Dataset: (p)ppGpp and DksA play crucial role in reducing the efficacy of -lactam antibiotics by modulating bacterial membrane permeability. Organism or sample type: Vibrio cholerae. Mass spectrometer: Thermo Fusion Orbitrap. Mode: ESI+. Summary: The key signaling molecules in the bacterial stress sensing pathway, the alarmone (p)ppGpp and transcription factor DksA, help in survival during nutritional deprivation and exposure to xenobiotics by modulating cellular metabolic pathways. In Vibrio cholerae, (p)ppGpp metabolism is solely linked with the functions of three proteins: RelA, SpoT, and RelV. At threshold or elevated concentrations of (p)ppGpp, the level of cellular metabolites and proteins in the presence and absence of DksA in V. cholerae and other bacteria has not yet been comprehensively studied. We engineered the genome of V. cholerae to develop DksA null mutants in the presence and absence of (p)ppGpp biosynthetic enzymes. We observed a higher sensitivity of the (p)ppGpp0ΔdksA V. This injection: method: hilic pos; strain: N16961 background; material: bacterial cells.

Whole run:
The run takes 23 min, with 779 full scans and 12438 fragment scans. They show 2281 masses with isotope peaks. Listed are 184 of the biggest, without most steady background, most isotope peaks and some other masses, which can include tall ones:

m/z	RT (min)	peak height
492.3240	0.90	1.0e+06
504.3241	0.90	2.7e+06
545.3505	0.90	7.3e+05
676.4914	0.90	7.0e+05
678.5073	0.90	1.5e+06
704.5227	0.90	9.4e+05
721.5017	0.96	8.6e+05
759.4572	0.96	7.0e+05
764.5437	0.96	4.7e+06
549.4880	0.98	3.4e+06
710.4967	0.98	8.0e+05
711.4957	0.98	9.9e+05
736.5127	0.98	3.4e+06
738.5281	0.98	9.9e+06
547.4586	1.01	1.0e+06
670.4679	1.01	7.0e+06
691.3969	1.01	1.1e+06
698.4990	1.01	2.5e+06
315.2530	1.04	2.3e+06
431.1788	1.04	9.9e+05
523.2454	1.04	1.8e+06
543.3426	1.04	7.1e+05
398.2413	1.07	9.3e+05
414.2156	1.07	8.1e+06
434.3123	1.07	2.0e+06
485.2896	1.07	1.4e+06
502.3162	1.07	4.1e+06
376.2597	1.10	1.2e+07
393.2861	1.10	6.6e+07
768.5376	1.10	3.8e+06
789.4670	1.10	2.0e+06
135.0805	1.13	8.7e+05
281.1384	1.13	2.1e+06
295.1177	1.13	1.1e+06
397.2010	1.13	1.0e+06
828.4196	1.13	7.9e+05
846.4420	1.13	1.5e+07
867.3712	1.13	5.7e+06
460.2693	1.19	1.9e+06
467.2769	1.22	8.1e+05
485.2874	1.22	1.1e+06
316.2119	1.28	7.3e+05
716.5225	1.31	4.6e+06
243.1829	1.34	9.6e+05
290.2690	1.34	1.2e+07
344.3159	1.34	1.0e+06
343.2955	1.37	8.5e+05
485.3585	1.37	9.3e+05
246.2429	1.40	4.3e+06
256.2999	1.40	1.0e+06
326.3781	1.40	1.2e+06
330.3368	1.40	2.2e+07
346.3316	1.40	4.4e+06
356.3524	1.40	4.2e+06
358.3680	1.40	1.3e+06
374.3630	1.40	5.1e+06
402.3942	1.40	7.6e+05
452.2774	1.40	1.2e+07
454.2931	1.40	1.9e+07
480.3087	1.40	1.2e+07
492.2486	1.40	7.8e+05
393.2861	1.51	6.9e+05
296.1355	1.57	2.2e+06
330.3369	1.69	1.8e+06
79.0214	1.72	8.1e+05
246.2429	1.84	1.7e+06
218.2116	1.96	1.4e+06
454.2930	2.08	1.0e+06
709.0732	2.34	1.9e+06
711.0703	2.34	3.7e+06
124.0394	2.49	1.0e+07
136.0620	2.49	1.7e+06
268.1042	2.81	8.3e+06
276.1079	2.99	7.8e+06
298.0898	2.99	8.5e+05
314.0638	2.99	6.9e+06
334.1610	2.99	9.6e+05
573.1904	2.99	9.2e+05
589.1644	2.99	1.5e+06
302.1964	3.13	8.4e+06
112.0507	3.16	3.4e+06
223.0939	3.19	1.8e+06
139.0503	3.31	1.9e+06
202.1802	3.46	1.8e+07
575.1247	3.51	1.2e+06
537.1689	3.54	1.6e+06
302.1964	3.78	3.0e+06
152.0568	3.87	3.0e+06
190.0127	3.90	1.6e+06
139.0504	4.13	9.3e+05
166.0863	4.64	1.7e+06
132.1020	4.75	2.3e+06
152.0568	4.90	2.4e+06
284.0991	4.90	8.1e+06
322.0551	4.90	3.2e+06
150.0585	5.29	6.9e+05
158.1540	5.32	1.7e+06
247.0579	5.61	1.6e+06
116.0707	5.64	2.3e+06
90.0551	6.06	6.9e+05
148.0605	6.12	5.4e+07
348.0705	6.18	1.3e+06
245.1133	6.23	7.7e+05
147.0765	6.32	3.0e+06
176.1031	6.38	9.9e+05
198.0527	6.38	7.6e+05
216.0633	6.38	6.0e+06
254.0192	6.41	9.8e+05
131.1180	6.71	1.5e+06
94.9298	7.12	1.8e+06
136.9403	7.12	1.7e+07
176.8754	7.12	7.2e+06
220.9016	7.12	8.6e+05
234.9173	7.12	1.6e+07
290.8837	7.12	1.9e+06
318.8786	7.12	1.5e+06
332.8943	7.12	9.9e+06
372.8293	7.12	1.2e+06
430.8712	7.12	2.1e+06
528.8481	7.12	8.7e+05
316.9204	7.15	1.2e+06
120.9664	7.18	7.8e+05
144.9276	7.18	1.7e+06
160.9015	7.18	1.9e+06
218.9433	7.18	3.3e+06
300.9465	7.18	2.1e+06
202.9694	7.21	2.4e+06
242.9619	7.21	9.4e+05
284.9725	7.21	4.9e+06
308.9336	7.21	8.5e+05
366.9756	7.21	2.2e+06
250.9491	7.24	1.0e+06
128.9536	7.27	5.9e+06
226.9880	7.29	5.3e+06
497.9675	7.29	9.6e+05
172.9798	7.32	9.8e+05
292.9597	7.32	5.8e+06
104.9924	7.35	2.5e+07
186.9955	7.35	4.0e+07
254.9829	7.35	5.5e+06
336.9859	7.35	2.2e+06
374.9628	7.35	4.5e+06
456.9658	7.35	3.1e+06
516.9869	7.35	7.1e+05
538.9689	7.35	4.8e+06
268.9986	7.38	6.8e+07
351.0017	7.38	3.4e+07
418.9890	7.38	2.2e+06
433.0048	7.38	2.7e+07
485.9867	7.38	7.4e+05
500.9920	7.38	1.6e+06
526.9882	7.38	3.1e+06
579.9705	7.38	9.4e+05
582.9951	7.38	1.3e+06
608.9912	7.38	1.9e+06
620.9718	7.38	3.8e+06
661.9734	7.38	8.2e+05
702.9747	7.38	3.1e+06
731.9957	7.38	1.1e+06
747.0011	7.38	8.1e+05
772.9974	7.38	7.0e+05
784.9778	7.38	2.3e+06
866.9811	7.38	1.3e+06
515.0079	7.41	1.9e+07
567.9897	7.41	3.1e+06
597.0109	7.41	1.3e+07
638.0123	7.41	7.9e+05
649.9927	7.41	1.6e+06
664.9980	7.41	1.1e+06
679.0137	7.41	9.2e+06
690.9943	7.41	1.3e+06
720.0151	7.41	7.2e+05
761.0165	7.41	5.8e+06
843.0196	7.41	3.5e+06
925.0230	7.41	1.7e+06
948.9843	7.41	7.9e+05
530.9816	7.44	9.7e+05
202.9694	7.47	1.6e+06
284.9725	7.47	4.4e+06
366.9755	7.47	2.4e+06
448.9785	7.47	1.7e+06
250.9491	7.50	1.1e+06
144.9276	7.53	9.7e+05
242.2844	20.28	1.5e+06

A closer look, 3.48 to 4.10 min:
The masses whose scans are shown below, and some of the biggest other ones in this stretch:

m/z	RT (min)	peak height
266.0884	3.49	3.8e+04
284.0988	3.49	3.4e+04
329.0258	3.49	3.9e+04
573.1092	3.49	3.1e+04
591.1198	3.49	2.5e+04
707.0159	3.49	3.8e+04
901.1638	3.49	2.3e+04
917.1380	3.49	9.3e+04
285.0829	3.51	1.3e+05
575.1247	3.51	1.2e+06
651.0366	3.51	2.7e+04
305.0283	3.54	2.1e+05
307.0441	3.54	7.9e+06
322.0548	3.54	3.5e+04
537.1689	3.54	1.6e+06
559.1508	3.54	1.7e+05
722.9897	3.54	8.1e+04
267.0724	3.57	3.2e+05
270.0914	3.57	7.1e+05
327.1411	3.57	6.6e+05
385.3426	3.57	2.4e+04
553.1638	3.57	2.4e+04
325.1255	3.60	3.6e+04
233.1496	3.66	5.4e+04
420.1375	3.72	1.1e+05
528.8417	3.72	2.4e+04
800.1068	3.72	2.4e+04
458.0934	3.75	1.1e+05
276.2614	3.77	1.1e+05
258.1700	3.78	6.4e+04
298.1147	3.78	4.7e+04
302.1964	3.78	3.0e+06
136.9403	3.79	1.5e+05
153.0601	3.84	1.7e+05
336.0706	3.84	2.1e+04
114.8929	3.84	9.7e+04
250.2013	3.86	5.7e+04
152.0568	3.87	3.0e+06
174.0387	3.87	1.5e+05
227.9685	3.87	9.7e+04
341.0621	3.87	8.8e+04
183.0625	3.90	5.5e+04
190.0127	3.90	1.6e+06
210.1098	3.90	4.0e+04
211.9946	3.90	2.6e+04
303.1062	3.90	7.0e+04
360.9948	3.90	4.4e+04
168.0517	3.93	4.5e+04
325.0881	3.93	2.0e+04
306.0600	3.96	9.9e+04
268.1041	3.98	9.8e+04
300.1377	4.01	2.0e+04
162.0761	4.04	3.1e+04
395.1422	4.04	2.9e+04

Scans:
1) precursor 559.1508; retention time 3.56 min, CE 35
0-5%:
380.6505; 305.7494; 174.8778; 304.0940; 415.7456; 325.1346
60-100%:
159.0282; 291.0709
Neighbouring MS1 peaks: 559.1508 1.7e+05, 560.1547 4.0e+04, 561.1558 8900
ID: The ion is C20H24N8NaO10+. This ion alone may not settle the call. Confidence 0.96.
Fragment ions:
  291.0709: C10H12N4NaO5+
  159.0282: C5H4N4NaO+

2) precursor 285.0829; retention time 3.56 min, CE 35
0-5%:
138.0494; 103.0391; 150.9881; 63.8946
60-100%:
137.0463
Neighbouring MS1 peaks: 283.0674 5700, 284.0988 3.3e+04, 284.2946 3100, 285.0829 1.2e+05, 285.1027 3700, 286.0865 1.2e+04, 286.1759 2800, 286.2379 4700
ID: The ion is C10H13N4O6+. Confidence 0.95.
Fragment ions:
  137.0463: C5H5N4O+

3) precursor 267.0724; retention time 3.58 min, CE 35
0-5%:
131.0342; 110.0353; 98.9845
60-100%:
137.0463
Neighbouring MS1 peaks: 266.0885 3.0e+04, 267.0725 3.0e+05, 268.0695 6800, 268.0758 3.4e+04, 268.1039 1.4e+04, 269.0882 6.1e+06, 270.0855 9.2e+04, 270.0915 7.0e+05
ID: C10H11N4O5+; most likely C10H10N4O5 as [M+H]+. No structure assigned. Confidence 0.97.
Structure candidates for C10H10N4O5 [M+H]+, most likely first:
  O=CC(CO)OC(C=O)n1cnc2c(=O)[nH]cnc21 (15%)
  not listed (85%)
Fragment ions:
  137.0463: C5H5N4O+

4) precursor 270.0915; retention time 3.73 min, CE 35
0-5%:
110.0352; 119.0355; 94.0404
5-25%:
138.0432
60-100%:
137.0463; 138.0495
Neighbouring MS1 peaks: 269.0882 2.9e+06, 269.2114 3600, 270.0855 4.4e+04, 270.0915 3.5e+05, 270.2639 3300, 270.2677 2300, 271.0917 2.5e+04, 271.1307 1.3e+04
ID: [M+H]+ of C10H12N4O5; best candidate, uncertain: Inosine, O=c1nc[nH]c2c1ncn2C1OC(CO)C(O)C1O. What was isolated is the M+1 isotope of that ion. Confidence 0.56.

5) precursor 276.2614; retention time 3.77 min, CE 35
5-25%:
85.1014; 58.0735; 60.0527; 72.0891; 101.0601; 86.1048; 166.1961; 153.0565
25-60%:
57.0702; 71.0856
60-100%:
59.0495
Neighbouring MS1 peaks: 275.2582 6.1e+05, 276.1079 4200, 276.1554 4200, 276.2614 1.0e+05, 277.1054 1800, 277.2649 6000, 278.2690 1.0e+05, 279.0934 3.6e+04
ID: C16H35O3+; most likely C16H34O3 as [M+H]+. No structure assigned. What was isolated is the M+1 isotope of that ion. Confidence 0.92.

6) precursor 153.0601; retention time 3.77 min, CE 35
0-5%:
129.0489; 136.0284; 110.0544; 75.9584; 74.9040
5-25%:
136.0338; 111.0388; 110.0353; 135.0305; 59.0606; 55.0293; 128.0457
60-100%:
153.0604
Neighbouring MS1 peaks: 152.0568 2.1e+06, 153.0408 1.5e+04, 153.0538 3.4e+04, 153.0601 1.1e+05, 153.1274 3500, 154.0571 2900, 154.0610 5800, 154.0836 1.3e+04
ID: The ion is C5H6N5O+. What was isolated is the M+1 isotope of that ion.

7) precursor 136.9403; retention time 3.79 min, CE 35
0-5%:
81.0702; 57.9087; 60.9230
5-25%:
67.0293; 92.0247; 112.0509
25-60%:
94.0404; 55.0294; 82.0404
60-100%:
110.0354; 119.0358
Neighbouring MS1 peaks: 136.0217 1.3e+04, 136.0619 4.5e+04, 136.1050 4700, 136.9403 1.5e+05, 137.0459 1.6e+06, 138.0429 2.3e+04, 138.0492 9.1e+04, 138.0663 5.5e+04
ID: No confident match or formula. The spectrum may be mixed.

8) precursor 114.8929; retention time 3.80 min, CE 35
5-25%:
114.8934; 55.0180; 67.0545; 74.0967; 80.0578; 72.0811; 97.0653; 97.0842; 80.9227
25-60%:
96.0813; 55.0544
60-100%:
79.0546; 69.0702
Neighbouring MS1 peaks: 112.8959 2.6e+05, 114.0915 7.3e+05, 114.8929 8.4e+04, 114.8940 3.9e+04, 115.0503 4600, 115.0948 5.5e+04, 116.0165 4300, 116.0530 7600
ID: Not annotated. The spectrum may be mixed.

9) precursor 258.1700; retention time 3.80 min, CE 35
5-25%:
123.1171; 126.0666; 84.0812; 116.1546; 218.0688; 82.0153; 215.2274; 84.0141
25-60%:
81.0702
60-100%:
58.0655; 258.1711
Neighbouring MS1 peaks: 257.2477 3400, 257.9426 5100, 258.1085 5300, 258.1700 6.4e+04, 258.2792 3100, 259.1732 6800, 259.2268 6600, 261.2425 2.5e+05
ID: C13H24NO4+; most likely C13H23NO4 as [M+H]+. No structure assigned. Confidence 0.96.
Structure candidates for C13H23NO4 [M+H]+, most likely first:
  4-oxo-4-(2,2,6,6-tetramethylpiperidin-4-yl)oxybutanoic acid, CC1(C)CC(OC(=O)CCC(=O)O)CC(C)(C)N1 (22%)
  COC(=O)CC(=O)OC1CC(C)(C)NC(C)(C)C1 (7%)
  not listed (71%)
Fragment ions:
  258.1711: precursor
  123.1171: C9H15+
  84.0812: C5H10N+
  81.0702: C6H9+
  58.0655: C3H8N+

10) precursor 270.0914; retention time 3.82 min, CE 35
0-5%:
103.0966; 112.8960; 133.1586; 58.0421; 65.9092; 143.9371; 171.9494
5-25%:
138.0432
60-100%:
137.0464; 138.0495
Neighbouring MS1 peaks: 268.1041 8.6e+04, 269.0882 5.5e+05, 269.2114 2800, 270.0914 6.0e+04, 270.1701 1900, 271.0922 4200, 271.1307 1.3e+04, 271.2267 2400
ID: [M+H]+ of C10H12N4O5; best candidate, uncertain: Inosine, O=c1nc[nH]c2c1ncn2C1OC(CO)C(O)C1O. What was isolated is the M+1 isotope of that ion. Confidence 0.56.

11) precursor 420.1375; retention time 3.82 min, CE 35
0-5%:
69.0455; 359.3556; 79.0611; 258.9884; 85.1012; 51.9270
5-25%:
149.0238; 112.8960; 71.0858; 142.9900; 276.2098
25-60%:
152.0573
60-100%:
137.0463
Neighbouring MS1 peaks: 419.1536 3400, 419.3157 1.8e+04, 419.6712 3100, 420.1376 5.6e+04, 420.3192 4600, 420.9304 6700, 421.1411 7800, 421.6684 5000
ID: Unassigned.

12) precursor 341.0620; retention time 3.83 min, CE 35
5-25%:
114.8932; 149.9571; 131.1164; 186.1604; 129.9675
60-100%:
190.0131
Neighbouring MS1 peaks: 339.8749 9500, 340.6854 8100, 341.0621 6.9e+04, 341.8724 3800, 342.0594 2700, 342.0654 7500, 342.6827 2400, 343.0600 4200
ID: Reads as inorganic or metal-containing ion. A better scan would help confirm this. Confidence 0.78.

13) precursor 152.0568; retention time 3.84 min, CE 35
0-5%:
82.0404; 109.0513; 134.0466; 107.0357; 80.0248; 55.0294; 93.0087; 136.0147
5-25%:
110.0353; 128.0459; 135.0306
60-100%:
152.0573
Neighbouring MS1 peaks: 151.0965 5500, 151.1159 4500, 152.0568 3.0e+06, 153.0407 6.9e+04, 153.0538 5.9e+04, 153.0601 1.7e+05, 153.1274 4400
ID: Putatively guanine (C5H5N5O, [M+H]+): Nc1nc2nc[nH]c2c(=O)[nH]1.
Fragment ions:
  152.0573: precursor
  135.0306: C5H3N4O+ loss of NH3
  134.0466: C5H4N5+ loss of H2O
  110.0353: C4H4N3O+ loss of CH2N2
  109.0513: C4H5N4+ loss of HNCO

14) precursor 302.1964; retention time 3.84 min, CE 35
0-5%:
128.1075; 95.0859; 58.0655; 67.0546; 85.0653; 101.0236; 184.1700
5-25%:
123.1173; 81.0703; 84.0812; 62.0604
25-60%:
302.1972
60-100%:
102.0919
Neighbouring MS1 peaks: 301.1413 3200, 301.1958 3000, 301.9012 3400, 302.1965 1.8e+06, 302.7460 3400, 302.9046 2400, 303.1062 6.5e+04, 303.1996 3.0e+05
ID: [M+H]+ of C15H27NO5; best candidate, uncertain: CC1(C)CC(OC(=O)CCC(=O)O)CC(C)(C)N1CCO. Confidence 0.65.
Structure candidates for C15H27NO5 [M+H]+, most likely first:
  CC1(C)CC(OC(=O)CCC(=O)O)CC(C)(C)N1CCO (65%)
  CC1(C)CC(O)CC(C)(C)N1CCOC(=O)CCC(=O)O (5%)
  CCON1C(C)(C)CC(OC(=O)CCC(=O)O)CC1(C)C (4%)
  CC(O)N1C(C)(C)CC(OC(=O)CCC(=O)O)CC1(C)C (3%)
  not listed (23%)
Fragment ions:
  302.1972: precursor
  128.1075: C7H14NO+
  123.1173: C9H15+
  102.0919: C5H12NO+
  84.0812: C5H10N+
  81.0703: C6H9+
  62.0604: C2H8NO+

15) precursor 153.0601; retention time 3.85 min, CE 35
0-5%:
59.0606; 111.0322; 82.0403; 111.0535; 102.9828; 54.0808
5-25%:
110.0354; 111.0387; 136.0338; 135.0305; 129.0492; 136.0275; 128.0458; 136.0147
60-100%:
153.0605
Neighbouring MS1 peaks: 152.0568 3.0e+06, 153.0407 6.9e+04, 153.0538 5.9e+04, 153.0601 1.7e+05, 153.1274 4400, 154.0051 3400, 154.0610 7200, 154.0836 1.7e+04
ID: The ion is C5H6N5O+. What was isolated is the M+1 isotope of that ion.

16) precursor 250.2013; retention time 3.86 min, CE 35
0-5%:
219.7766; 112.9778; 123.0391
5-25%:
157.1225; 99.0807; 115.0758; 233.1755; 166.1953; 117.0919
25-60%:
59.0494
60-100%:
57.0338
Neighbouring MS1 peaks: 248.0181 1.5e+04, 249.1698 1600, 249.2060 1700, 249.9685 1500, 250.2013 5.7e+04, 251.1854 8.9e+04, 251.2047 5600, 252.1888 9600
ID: Tentative composition C12H28NO4+. Confidence 0.67.
Structure candidates for C12H24O4 [M+NH4]+, most likely first:
  C=CCOCC(C)OCC(C)OCC(C)O (31%)
  2-[2-(2-prop-2-enoxypropoxy)propoxy]propan-1-ol, C=CCOC(C)COC(C)COC(C)CO (5%)
  not listed (64%)
Fragment ions:
  233.1755: C12H25O4+ loss of NH3
  157.1225: C9H17O2+
  117.0919: C6H13O2+
  115.0758: C6H11O2+
  99.0807: C6H11O+
  59.0494: C3H7O+
  57.0338: C3H5O+

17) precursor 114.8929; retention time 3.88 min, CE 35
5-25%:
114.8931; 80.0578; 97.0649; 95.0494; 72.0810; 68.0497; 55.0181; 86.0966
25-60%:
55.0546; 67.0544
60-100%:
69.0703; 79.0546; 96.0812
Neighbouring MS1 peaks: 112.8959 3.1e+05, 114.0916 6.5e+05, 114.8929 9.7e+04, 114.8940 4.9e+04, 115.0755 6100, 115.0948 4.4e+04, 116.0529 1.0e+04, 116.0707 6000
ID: Unassigned. The spectrum may be mixed.

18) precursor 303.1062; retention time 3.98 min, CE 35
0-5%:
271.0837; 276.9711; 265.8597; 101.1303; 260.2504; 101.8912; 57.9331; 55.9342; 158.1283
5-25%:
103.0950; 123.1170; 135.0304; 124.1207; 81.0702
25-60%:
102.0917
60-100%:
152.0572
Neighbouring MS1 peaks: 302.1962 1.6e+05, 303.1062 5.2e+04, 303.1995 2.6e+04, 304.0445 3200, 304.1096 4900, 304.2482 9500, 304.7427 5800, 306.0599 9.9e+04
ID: Appears at about the same time as scan 13, and the two masses fit one molecule, C5H5N5O, as [M+H]+ there and [2M+H]+ here. [2M+H]+ of C5H5N5O, probably guanine, Nc1nc(O)c2[nH]cnc2n1. Confidence 0.80. Class: Imidazopyrimidines. This ion alone may not settle the call.
Fragment ions:
  152.0572: C5H6N5O+
  135.0304: C5H3N4O+ (piece *c1nc(O)c2[nH]cnc2n1)

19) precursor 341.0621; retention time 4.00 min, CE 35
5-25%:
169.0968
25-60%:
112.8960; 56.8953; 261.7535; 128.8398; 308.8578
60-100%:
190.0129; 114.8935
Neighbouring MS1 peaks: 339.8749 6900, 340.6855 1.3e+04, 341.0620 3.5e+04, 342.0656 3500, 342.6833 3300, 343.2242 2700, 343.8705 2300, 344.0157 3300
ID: Elutes with scan 13, and together they fit one molecule, C5H5N5O, as [M+H]+ there and [2M+K]+ here. From this scan alone: Reads as inorganic or metal-containing ion. Confidence 0.80.

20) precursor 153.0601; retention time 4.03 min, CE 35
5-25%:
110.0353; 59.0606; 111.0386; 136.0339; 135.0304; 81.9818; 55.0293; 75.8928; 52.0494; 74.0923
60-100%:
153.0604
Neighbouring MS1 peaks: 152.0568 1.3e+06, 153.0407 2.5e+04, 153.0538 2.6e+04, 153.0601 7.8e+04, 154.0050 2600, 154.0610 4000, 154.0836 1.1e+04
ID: The ion is C5H6N5O+. What was isolated is the M+1 isotope of that ion.

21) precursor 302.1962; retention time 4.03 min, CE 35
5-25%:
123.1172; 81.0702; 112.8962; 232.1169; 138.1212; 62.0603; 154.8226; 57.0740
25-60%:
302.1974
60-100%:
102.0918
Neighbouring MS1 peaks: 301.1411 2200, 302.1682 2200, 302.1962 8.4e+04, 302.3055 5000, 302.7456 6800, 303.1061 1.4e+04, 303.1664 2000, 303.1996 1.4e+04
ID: [M+H]+ of C15H27NO5; best candidate, uncertain: CC1(C)CC(OC(=O)CCC(=O)O)CC(C)(C)N1CCO. Confidence 0.62.
Structure candidates for C15H27NO5 [M+H]+, most likely first:
  CC1(C)CC(OC(=O)CCC(=O)O)CC(C)(C)N1CCO (62%)
  CC1(C)CC(O)CC(C)(C)N1CCOC(=O)CCC(=O)O (5%)
  CCON1C(C)(C)CC(OC(=O)CCC(=O)O)CC1(C)C (4%)
  CC(O)N1C(C)(C)CC(OC(=O)CCC(=O)O)CC1(C)C (3%)
  not listed (26%)
Fragment ions:
  302.1974: precursor
  123.1172: C9H15+
  102.0918: C5H12NO+
  81.0702: C6H9+
  62.0603: C2H8NO+

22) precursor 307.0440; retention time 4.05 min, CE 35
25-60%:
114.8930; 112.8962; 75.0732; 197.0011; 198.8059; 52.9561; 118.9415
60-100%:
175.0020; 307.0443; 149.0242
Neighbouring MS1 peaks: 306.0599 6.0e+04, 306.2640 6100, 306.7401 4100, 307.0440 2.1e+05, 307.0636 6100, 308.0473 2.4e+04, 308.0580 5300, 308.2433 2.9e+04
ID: The ion is C10H12KN4O5+. This ion alone may not settle the call. Some main peaks are unassigned, so the spectrum may be mixed.

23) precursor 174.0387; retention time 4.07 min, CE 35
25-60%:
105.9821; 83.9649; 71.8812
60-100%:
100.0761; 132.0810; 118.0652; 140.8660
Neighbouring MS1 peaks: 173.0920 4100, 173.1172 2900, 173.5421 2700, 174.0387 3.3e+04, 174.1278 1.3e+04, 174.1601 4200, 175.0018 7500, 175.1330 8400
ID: This mass peaks at the same time as that of scan 13, and the two masses fit one molecule, C5H5N5O, as [M+H]+ there and [M+Na]+ here. So this ion is probably C5H5N5NaO+.

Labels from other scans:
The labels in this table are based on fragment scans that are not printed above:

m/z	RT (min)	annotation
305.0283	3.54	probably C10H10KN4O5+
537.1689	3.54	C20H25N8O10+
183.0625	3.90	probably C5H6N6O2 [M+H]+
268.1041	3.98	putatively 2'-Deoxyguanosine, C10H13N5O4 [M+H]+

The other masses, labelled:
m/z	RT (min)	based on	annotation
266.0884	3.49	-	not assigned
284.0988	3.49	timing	probably [M+NH4]+ of the molecule that gives 305.0283 (C10H10N4O5)
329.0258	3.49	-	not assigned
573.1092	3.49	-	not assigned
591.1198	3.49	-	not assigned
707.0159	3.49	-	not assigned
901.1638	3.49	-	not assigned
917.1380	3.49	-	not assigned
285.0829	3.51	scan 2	C10H13N4O6+
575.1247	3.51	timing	probably [2M+K]+ of the molecule that gives 307.0441 (C10H12N4O5)
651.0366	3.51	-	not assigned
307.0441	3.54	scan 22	probably C10H12KN4O5+ (the spectrum may be mixed), which with 559.1508 and 575.1247 fits [M+K]+ of C10H12N4O5
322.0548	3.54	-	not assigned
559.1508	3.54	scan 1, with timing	probably [2M+Na]+ of the molecule that gives 307.0441 (C10H12N4O5)
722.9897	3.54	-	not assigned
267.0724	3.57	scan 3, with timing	probably [M+H]+ of the molecule that gives 305.0283 (C10H10N4O5)
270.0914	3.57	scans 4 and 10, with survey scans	probably an isotope peak of 269.0881
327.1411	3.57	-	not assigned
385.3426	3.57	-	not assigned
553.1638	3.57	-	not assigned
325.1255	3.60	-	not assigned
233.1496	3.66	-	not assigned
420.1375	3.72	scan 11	not assigned
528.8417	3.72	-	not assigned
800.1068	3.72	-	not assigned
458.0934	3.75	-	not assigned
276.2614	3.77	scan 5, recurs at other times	perhaps an isotope peak of C16H35O3+ (perhaps background, or a peak's tail)
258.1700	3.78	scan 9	probably C13H23NO4 [M+H]+
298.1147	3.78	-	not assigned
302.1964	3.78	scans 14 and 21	tentatively CC1(C)CC(OC(=O)CCC(=O)O)CC(C)(C)N1CCO, C15H27NO5 [M+H]+, usually a lab contaminant
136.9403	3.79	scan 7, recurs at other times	not assigned (perhaps background, or a peak's tail)
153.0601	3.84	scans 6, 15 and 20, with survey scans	probably an isotope peak of 152.0568
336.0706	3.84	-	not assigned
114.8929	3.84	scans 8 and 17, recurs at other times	not assigned (perhaps background, or a peak's tail)
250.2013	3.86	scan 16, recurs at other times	tentatively C12H28NO4+ (perhaps background, or a peak's tail)
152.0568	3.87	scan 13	putatively guanine, C5H5N5O [M+H]+
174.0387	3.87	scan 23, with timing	probably [M+Na]+ of the molecule that gives 152.0568 (putatively guanine)
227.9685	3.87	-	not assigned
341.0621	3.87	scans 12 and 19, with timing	probably [2M+K]+ of the molecule that gives 152.0568 (putatively guanine)
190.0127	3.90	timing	probably [M+K]+ of the molecule that gives 152.0568 (putatively guanine)
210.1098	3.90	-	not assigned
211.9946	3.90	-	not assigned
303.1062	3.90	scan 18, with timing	probably [2M+H]+ of the molecule that gives 152.0568 (putatively guanine)
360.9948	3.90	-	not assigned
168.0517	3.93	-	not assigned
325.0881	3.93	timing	probably [2M+Na]+ of the molecule that gives 152.0568 (putatively guanine)
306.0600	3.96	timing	probably [M+K]+ of the molecule that gives 268.1041 (putatively 2'-Deoxyguanosine)
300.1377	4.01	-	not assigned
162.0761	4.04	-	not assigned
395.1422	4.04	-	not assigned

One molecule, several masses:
- At 3.54 min, 3 masses probably come from one molecule, C10H12N4O5: 307.0441 [M+K]+, 559.1508 [2M+Na]+ and 575.1247 [2M+K]+.
- At 3.54 min, 3 masses probably come from one molecule, C10H10N4O5: 305.0283 [M+K]+, 267.0724 [M+H]+ and 284.0988 [M+NH4]+.
- At 3.87 min, 6 masses probably come from one molecule, putatively guanine (C5H5N5O): 152.0568 [M+H]+, 174.0387 [M+Na]+, 190.0127 [M+K]+, 303.1062 [2M+H]+, 325.0881 [2M+Na]+ and 341.0621 [2M+K]+.
- At 3.98 min, 2 masses probably come from one molecule, putatively 2'-Deoxyguanosine (C10H13N5O4): 268.1041 [M+H]+ and 306.0600 [M+K]+.